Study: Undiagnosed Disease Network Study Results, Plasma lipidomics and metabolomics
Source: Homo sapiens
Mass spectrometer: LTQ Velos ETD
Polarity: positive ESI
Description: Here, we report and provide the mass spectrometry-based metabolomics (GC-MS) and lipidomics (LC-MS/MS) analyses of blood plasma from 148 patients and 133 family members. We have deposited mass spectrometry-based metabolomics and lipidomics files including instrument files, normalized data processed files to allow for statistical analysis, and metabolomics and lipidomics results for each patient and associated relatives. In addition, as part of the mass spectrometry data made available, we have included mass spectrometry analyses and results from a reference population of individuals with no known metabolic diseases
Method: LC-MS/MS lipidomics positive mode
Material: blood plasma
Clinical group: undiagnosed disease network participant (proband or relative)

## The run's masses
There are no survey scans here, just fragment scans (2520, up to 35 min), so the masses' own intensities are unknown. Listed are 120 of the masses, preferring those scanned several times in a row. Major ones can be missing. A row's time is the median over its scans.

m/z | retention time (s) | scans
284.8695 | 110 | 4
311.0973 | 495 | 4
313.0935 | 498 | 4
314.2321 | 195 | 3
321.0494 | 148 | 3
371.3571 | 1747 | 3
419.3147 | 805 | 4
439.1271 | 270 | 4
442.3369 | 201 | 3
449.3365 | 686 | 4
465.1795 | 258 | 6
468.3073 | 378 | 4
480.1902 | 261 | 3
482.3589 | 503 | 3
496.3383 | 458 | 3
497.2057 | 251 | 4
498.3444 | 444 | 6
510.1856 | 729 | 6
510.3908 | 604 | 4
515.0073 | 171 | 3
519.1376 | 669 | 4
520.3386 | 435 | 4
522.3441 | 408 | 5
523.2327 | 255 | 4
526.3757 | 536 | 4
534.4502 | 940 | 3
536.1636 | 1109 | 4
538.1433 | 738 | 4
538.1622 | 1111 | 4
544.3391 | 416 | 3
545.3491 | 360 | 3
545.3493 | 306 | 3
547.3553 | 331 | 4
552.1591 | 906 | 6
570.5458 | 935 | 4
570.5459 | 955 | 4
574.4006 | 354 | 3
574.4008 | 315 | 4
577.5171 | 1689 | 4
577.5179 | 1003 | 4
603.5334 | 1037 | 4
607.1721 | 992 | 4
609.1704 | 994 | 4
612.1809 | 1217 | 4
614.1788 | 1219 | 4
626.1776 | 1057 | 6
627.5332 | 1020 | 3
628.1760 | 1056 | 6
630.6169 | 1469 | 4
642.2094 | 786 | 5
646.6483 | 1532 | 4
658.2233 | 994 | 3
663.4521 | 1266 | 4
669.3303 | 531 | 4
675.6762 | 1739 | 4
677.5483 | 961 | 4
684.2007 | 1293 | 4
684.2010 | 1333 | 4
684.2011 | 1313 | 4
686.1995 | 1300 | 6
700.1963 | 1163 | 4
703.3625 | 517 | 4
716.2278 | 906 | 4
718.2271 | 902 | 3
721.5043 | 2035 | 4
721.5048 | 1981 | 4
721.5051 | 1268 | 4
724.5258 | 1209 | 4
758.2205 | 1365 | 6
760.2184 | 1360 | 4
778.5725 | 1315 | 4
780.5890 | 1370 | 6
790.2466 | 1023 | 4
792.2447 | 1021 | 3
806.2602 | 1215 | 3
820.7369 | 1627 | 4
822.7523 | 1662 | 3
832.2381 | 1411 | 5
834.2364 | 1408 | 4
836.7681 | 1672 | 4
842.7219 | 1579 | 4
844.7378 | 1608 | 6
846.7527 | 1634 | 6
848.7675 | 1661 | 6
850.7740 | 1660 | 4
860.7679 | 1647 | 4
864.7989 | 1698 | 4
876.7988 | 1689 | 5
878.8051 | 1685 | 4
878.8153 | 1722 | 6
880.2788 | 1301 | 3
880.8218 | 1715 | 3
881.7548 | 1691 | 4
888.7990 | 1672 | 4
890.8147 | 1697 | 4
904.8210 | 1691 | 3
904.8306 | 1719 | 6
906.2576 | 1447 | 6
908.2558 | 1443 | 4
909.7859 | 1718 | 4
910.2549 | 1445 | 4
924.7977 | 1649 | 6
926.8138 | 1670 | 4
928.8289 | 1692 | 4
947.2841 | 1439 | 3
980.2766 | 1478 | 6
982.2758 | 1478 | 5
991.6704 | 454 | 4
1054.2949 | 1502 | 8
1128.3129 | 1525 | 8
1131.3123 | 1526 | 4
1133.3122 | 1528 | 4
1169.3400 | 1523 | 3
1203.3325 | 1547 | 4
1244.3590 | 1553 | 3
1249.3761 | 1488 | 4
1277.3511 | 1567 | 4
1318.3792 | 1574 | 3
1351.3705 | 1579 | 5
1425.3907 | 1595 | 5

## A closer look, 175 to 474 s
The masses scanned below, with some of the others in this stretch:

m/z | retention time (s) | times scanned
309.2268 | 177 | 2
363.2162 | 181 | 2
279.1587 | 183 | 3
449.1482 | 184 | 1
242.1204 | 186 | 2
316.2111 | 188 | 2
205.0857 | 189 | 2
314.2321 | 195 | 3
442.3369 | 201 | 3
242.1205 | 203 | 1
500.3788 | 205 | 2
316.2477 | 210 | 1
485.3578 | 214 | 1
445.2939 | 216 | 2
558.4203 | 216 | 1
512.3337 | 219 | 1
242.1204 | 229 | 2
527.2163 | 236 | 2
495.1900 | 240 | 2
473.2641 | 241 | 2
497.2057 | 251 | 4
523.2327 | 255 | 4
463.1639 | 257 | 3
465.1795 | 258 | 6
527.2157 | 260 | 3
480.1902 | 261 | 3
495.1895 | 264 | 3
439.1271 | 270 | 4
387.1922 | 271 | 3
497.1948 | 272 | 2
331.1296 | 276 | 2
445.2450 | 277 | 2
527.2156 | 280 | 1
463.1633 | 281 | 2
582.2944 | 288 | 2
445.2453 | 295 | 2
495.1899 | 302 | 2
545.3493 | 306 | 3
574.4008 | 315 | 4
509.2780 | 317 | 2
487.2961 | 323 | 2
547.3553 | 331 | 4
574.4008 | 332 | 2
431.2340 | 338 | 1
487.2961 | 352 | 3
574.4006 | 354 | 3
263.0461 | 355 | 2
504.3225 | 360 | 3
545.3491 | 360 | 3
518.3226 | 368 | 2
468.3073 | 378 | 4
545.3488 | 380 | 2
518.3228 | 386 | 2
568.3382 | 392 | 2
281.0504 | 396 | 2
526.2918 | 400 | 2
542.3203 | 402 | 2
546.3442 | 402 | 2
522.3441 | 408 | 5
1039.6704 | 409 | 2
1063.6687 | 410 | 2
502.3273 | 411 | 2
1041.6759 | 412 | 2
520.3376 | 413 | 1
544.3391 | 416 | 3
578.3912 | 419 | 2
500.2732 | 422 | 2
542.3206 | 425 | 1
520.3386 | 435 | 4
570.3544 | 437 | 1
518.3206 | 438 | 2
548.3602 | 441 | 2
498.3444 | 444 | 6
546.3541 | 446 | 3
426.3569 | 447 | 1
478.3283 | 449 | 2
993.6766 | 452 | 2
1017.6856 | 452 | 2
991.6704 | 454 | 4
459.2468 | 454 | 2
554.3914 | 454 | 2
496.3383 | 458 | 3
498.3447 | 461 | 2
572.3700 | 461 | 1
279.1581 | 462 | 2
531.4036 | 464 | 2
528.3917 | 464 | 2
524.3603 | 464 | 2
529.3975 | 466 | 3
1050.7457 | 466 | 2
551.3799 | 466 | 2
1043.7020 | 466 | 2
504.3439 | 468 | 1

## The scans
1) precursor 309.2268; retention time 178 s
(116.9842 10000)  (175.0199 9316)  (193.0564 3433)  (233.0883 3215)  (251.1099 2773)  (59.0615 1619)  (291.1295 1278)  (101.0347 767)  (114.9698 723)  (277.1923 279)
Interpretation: Ion formula C15H33O6+; adduct and structure open. This scan alone may not settle the call. Some main peaks are unassigned, so the spectrum may be mixed.

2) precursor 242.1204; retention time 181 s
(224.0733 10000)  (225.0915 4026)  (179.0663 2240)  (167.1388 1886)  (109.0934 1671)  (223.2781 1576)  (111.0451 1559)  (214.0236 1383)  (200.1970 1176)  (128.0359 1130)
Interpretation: Ion formula probably C12H20NO2S+. This scan alone may not settle the call. Some main peaks are unassigned, so the spectrum may be mixed.

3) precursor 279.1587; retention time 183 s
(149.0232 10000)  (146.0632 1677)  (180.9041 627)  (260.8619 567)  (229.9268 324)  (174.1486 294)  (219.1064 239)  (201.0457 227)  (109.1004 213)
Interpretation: Likely formula C16H22O4 ([M+H]+, ion C16H23O4+).
Peak assignments:
149.0232 = C8H5O3+

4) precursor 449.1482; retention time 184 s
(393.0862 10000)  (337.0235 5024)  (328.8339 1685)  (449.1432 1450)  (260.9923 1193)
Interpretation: Losses from the precursor: C4H8 to 393.0862. Candidate ion formulas, none certain: C20H25N4O6S+ 0.42. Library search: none.

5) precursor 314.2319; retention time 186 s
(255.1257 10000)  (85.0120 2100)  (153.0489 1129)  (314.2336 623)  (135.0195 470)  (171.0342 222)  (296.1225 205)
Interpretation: Ion formula probably C17H32NO4+. This scan alone may not settle the call. Some main peaks are unassigned, so the spectrum may be mixed.

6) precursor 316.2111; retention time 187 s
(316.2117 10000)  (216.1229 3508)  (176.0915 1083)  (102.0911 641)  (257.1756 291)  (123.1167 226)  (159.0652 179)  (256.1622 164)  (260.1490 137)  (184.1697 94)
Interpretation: Likely formula C16H29NO5 ([M+H]+, ion C16H30NO5+).
Ranked candidates for C16H29NO5 [M+H]+:
COC(=O)CCC(=O)OCCN1C(C)(C)CC(O)CC1(C)C: 37%
C=C(CC(=O)OC)OOCCN1C(C)(C)CC(O)CC1(C)C: 17%
other: 46%
Peak assignments:
102.0911 = C5H12NO+
123.1167 = C9H15+
159.0652 = C7H11O4+
176.0915 = C7H14NO4+
216.1229 = C10H18NO4+
257.1756 = C14H25O4+ (loss of C2H5NO)
316.2117 = C16H30NO5+ (precursor)

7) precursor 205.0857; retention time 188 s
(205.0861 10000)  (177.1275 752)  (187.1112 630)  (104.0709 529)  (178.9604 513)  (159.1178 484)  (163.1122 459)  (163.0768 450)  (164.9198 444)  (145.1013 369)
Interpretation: Ion formula probably C12H13O3+. This scan alone may not settle the call.

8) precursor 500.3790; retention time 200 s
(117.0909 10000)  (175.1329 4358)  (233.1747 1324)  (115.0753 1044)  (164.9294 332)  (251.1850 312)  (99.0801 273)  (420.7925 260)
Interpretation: [M+NH4]+ of C24H50O9, probably PPG (8), CC(O)COC(C)COC(C)COC(C)COC(C)COC(C)COC(C)COC(C)CO.
Ranked candidates for C24H50O9 [M+NH4]+:
PPG (8), CC(O)COC(C)COC(C)COC(C)COC(C)COC(C)COC(C)COC(C)CO: 77%
OCCCOCCCOCCCOCCCOCCCOCCCOCCCOCCCO: 5%
CC(O)COC(C)COC(C)COC(C)COCC(C)OCC(C)OCC(C)OCC(C)O: 4%
other: 14%
Peak assignments:
115.0753 = C6H11O2+
117.0909 = C6H13O2+
175.1329 = C9H19O3+
233.1747 = C12H25O4+

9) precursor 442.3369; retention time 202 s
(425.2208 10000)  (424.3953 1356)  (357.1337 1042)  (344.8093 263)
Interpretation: Ion formula probably C21H48NO8+. This scan alone may not settle the call. Some main peaks are unassigned, so the spectrum may be mixed.

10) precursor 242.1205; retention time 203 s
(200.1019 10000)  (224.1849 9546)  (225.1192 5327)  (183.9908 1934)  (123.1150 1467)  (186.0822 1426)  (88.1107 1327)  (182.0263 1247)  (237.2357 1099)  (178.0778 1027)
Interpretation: Ion formula probably C12H20NO2S+. This scan alone may not settle the call. Some main peaks are unassigned, so the spectrum may be mixed.

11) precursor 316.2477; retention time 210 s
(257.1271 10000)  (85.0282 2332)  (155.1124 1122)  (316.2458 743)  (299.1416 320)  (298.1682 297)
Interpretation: Ion formula C17H34NO4+; adduct and structure open. This scan alone may not settle the call. Some main peaks are unassigned, so the spectrum may be mixed.

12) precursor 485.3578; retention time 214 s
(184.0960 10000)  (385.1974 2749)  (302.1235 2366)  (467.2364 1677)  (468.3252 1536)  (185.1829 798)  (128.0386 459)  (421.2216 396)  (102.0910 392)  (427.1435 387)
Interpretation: Likely formula C26H48N2O6 ([M+H]+, ion C26H49N2O6+). This scan alone may not settle the call.
Ranked candidates for C26H48N2O6 [M+H]+:
CC1(C)CC(OC(=O)CCC(=O)OC2CC(C)(C)N(CCO)C(C)(C)C2)CC(C)(C)N1CCO: 40%
CCON1C(C)(C)CC(OC(=O)CCC(=O)OC2CC(C)(C)N(OCC)C(C)(C)C2)CC1(C)C: 4%
other: 56%
Peak assignments:
184.0960 = C9H14NO3+

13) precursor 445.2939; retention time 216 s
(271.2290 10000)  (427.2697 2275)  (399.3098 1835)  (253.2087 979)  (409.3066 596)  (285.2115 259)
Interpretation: Ion formula C27H41O5+; adduct and structure open. This scan alone may not settle the call.

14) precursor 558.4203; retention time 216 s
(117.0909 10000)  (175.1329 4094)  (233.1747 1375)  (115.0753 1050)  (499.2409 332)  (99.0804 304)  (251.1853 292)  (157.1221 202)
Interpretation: [M+NH4]+ of C27H56O10; best candidate, uncertain: PPG (9), CC(O)COC(C)COC(C)COC(C)COC(C)COC(C)COC(C)COC(C)COC(C)CO. Likely class: Organooxygen compounds.
Ranked candidates for C27H56O10 [M+NH4]+:
PPG (9), CC(O)COC(C)COC(C)COC(C)COC(C)COC(C)COC(C)COC(C)COC(C)CO: 67%
other: 33%
Peak assignments:
115.0753 = C6H11O2+
117.0909 = C6H13O2+
175.1329 = C9H19O3+
233.1747 = C12H25O4+

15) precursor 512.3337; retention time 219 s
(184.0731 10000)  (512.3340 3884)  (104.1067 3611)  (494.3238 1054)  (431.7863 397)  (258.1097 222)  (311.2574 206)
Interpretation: Tentatively the lipid LPC 16:0;O (C24H50NO8P, [M+H]+).
Peak assignments:
104.1067 = C5H14NO+
184.0731 = C5H15NO4P+
494.3238 = C24H49NO7P+ (loss of H2O)
512.3340 = C24H51NO8P+ (precursor)

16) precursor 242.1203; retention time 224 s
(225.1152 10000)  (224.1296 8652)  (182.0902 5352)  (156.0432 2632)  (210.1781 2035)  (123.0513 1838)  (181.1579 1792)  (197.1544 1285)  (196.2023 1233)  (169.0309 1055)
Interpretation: Ion formula probably C12H20NO2S+. This scan alone may not settle the call. Some main peaks are unassigned, so the spectrum may be mixed.

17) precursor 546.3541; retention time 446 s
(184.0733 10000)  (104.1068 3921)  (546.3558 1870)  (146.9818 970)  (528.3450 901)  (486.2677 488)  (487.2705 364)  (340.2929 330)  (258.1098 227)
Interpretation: Likely the lipid LPC 20:3 (C28H52NO7P, [M+H]+).
Peak assignments:
104.1068 = C5H14NO+
184.0733 = C5H15NO4P+
528.3450 = C28H51NO6P+ (loss of H2O)
546.3558 = C28H53NO7P+ (precursor)

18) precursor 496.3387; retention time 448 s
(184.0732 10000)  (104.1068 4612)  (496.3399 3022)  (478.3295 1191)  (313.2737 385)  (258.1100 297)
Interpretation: Fragments are those of a lysophosphatidylcholine. Mass fits LPC 16:0, C24H50NO7P, as [M+H]+.
Peak assignments:
104.1068 = C5H14NO+
184.0732 = C5H15NO4P+
478.3295 = C24H49NO6P+ (loss of H2O)
496.3399 = C24H51NO7P+ (precursor)

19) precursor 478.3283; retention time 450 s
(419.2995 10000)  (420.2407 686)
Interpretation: Ion formula C24H49NO6P+; adduct and structure open. This scan alone may not settle the call.

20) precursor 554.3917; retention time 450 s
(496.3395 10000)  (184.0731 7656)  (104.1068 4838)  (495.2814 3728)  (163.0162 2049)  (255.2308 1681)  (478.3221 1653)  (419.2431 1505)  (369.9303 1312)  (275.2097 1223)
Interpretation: Ion formula probably C26H57N3O7P+. This scan alone may not settle the call.
Peak assignments:
104.1068 = C5H14NO+
163.0162 = C5H8O4P+
184.0731 = C5H15NO4P+
255.2308 = C16H31O2+
496.3395 = C24H51NO7P+ (loss of C2H6N2)

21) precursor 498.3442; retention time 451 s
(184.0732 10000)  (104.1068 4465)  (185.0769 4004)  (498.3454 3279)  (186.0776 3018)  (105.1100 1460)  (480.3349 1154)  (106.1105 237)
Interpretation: Ion formula probably C24H51NO7P+. What was isolated is the M+2 isotope of that ion.

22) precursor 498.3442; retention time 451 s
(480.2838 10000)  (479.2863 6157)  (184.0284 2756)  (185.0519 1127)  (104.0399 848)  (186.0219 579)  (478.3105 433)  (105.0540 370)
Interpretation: Ion formula probably C24H51NO7P+. What was isolated is the M+2 isotope of that ion.

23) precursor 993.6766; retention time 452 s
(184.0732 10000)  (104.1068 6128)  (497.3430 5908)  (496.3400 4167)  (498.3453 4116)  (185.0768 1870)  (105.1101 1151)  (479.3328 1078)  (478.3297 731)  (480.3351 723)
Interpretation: Ion formula probably C48H101N2O14P2+. What was isolated is the M+2 isotope of that ion.

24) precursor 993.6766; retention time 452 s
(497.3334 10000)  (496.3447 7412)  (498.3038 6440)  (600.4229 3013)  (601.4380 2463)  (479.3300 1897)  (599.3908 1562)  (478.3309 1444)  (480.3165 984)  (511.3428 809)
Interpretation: Ion formula probably C48H101N2O14P2+. What was isolated is the M+2 isotope of that ion.

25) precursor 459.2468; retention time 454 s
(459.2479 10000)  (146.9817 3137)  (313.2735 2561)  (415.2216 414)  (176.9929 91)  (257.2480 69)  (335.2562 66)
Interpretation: [M+Na]+ of C21H41O7P; a weak lead is C=COP(=O)(O)OCC(O)COC(=O)CCCCCCCCCCCCCCC or something close to it.
Ranked candidates for C21H41O7P [M+Na]+:
C=COP(=O)(O)OCC(O)COC(=O)CCCCCCCCCCCCCCC: 25%
CCCCCCCCCCCCCCCC(=O)OCC(O)COP1(=O)OCCO1 (in silico): 10%
other: 65%
Peak assignments:
146.9817 = C2H5NaO4P+
313.2735 = C19H37O3+
415.2216 = C19H37NaO6P+ (loss of C2H4O)
459.2479 = C21H41NaO7P+ (precursor)

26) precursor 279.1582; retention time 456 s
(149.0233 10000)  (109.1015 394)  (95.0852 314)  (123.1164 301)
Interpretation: [M+H]+ of C16H22O4; a weak lead is Dibutyl phthalate, CCCCOC(=O)c1ccccc1C(=O)OCCCC or something close to it. Likely class: Benzene and substituted derivatives.
Peak assignments:
149.0233 = C8H5O3+

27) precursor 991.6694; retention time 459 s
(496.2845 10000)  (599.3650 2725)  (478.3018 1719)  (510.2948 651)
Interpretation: Appears at about the same time as scan 18, and the two masses fit one molecule, C24H50NO7P, as [M+H]+ there and [2M+H]+ here. So this ion is probably C48H101N2O14P2+.
Peak assignments:
478.3018 = C23H44NO9+
496.2845 = C33H38NO3+
510.2948 = C20H50NO9P2+

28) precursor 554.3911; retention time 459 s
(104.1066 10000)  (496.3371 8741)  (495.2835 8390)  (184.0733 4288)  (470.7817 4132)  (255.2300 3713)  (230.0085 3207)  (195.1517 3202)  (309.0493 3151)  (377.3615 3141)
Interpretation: Ion formula probably C26H57N3O7P+. This scan alone may not settle the call.

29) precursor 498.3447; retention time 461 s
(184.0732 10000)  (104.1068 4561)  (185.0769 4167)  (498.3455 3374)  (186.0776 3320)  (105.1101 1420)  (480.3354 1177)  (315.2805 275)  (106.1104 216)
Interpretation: Ion formula probably C24H51NO7P+. Likely class: Glycerophospholipids. What was isolated is the M+2 isotope of that ion.

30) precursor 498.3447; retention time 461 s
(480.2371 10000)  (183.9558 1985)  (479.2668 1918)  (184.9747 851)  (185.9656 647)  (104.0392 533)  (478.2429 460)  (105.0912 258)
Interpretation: Ion formula probably C24H51NO7P+. What was isolated is the M+2 isotope of that ion.

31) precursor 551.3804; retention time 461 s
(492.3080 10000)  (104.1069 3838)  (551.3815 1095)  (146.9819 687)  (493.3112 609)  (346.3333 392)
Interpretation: Losses from the precursor: C3H9N to 492.3080. Low-mass fragments fit 104.1069 C5H14NO+. Often a marker: 104.1069 (choline); isomers are possible. No confident formula. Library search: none.

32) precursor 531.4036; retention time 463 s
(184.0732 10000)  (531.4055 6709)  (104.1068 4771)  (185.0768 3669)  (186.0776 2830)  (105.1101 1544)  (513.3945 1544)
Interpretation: Losses from the precursor: H2O to 513.3945. Low-mass fragments fit 104.1068 C5H14NO+. Often a marker: 104.1068 (choline); isomers are possible. No confident formula. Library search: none.

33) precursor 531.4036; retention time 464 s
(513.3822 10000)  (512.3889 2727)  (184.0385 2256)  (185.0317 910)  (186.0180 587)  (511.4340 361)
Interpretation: Ion formula probably C33H55O5+. This scan alone may not settle the call. Some main peaks are unassigned, so the spectrum may be mixed.

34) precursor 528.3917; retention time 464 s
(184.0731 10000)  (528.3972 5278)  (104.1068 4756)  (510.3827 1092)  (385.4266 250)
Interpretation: Losses from the precursor: H2O to 510.3827. Low-mass fragments fit 104.1068 C5H14NO+. Often a marker: 104.1068 (choline); isomers are possible. No confident formula. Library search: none.

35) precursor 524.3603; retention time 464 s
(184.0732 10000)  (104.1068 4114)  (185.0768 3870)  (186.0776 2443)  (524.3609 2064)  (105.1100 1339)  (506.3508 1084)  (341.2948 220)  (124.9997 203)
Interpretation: Ion formula C26H53NO7P+; adduct and structure open. What was isolated is the M+2 isotope of that ion.

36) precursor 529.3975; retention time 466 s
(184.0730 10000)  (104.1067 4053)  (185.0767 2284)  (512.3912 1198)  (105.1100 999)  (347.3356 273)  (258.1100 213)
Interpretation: Low-mass fragments fit 104.1067 C5H14NO+. Often a marker: 104.1067 (choline); isomers are possible. Candidate ion formulas, none certain: C25H58N2O7P+ 0.10. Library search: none.

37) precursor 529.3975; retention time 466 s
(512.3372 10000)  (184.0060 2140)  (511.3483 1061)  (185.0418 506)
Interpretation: Ion formula probably C32H53N2O4+. This scan alone may not settle the call. Some main peaks are unassigned, so the spectrum may be mixed.

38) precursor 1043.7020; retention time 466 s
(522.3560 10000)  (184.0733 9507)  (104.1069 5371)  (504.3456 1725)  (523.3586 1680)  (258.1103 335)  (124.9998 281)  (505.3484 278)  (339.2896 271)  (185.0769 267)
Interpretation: Ion formula C52H105N2O14P2+; adduct and structure open. Likely class: Glycerophospholipids.
Peak assignments:
104.1069 = C5H14NO+
184.0733 = C5H15NO4P+

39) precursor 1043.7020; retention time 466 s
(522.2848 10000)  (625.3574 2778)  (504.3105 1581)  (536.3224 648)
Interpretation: Ion formula probably C52H105N2O14P2+. This scan alone may not settle the call. Some main peaks are unassigned, so the spectrum may be mixed.

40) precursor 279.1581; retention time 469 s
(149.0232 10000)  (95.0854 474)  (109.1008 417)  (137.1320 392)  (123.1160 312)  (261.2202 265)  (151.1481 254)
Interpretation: [M+H]+ of C16H22O4; a weak lead is Dibutyl phthalate, CCCCOC(=O)c1ccccc1C(=O)OCCCC or something close to it.
Peak assignments:
95.0854 = C7H11+
109.1008 = C8H13+
149.0232 = C8H5O3+

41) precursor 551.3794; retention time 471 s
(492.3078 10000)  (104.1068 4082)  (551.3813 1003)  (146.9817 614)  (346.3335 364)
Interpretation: Losses from the precursor: C3H9N to 492.3078. Low-mass fragments fit 104.1068 C5H14NO+. Often a marker: 104.1068 (choline); isomers are possible. No confident formula. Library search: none.

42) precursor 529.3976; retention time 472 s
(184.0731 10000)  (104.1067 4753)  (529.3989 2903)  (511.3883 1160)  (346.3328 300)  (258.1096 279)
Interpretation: Losses from the precursor: H2O to 511.3883. Candidate ion formulas, none certain: C32H53N2O4+ 0.74. Top candidate: [M+H]+ of C32H52N2O4. Assuming C32H53N2O4+: peaks explained: 511.3883 C32H51N2O3+, 104.1067 C5H14NO+. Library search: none.

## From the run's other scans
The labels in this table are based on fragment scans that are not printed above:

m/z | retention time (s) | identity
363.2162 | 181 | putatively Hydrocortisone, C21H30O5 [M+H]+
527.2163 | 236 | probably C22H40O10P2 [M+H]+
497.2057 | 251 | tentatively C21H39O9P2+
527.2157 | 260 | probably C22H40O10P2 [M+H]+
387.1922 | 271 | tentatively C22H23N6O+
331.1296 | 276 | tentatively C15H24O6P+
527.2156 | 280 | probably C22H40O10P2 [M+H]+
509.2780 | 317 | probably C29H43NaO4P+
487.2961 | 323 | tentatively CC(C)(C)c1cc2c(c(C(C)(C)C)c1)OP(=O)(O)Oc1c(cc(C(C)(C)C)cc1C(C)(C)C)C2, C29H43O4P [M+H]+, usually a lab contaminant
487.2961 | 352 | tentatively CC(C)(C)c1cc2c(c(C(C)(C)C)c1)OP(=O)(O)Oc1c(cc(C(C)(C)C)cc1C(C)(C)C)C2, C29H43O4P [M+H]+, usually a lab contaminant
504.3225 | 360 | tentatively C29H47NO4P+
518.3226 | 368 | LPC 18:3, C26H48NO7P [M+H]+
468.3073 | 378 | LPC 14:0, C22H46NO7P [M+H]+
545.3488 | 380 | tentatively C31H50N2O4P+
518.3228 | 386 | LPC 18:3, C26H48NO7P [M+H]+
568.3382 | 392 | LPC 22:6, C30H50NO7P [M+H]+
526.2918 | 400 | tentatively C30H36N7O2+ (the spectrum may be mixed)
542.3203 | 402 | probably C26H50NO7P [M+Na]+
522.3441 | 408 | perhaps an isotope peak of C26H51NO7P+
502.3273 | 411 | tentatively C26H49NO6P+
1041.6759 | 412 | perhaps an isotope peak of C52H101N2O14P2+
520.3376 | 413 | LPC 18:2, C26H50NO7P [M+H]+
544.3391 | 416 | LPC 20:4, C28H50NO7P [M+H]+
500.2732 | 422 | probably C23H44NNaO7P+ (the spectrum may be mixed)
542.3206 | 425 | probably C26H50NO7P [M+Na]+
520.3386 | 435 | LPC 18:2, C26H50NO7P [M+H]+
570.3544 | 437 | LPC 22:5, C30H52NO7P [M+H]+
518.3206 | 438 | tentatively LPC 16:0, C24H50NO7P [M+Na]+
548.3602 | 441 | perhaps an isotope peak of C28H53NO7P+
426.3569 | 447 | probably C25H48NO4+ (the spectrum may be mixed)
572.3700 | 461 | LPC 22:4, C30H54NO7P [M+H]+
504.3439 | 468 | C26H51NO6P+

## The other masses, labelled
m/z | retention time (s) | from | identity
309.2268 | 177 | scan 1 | probably C15H33O6+ (the spectrum may be mixed)
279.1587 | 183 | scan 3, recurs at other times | probably C16H22O4 [M+H]+ (perhaps background, or a peak's tail)
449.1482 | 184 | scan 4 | unknown
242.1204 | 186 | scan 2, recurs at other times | tentatively C12H20NO2S+ (the spectrum may be mixed) (perhaps background, or a peak's tail)
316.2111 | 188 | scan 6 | probably C16H29NO5 [M+H]+
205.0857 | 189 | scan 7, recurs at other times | tentatively C12H13O3+ (perhaps background, or a peak's tail)
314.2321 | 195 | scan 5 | tentatively C17H32NO4+ (the spectrum may be mixed)
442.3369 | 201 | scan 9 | tentatively C21H48NO8+ (the spectrum may be mixed)
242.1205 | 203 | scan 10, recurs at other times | tentatively C12H20NO2S+ (the spectrum may be mixed) (perhaps background, or a peak's tail)
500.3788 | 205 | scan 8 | likely PPG (8), C24H50O9 [M+NH4]+, usually a lab contaminant
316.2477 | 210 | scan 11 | probably C17H34NO4+ (the spectrum may be mixed)
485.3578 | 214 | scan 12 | probably C26H48N2O6 [M+H]+
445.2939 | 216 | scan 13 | probably C27H41O5+
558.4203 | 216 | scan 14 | tentatively PPG (9), C27H56O10 [M+NH4]+, usually a lab contaminant
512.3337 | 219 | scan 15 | tentatively LPC 16:0;O, C24H50NO8P [M+H]+
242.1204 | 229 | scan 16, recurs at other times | tentatively C12H20NO2S+ (the spectrum may be mixed) (perhaps background, or a peak's tail)
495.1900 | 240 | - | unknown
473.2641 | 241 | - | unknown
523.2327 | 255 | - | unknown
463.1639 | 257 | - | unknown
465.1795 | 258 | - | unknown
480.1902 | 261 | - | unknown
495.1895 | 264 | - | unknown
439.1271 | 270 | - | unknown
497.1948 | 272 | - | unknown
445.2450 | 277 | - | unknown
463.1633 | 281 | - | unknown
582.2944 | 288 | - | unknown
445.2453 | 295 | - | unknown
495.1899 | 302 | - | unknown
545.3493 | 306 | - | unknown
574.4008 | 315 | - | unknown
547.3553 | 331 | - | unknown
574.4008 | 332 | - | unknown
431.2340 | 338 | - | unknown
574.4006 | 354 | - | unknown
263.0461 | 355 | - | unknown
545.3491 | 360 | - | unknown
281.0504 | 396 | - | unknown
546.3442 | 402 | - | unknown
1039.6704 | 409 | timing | probably [2M+H]+ of the molecule that gives 520.3376 (LPC 18:2)
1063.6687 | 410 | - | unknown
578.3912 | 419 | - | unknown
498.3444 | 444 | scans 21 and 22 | perhaps an isotope peak of C24H51NO7P+
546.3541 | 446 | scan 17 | likely LPC 20:3, C28H52NO7P [M+H]+
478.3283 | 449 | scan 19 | probably C24H49NO6P+
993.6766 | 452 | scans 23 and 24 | perhaps an isotope peak of C48H101N2O14P2+
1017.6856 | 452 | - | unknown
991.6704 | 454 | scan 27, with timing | probably [2M+H]+ of the molecule that gives 496.3383 (LPC 16:0)
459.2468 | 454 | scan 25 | tentatively C=COP(=O)(O)OCC(O)COC(=O)CCCCCCCCCCCCCCC or an isomer, C21H41O7P [M+Na]+
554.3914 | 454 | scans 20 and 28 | tentatively C26H57N3O7P+
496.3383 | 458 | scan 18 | LPC 16:0, C24H50NO7P [M+H]+
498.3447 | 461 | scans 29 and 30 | perhaps an isotope peak of C24H51NO7P+
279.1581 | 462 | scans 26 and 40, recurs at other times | tentatively Dibutyl phthalate or an isomer, C16H22O4 [M+H]+, usually a lab contaminant (perhaps background, or a peak's tail)
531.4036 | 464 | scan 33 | tentatively C33H55O5+ (the spectrum may be mixed)
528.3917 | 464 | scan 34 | unknown
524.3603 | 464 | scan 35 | perhaps an isotope peak of C26H53NO7P+
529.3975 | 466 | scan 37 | tentatively C32H53N2O4+ (the spectrum may be mixed)
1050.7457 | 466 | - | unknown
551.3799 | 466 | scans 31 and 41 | unknown
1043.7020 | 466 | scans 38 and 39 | C52H105N2O14P2+

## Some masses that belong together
- At 413 s, 2 masses probably come from one molecule, LPC 18:2 (C26H50NO7P): 520.3376 [M+H]+ and 1039.6704 [2M+H]+.
- At 458 s, 2 masses probably come from one molecule, LPC 16:0 (C24H50NO7P): 496.3383 [M+H]+ and 991.6704 [2M+H]+.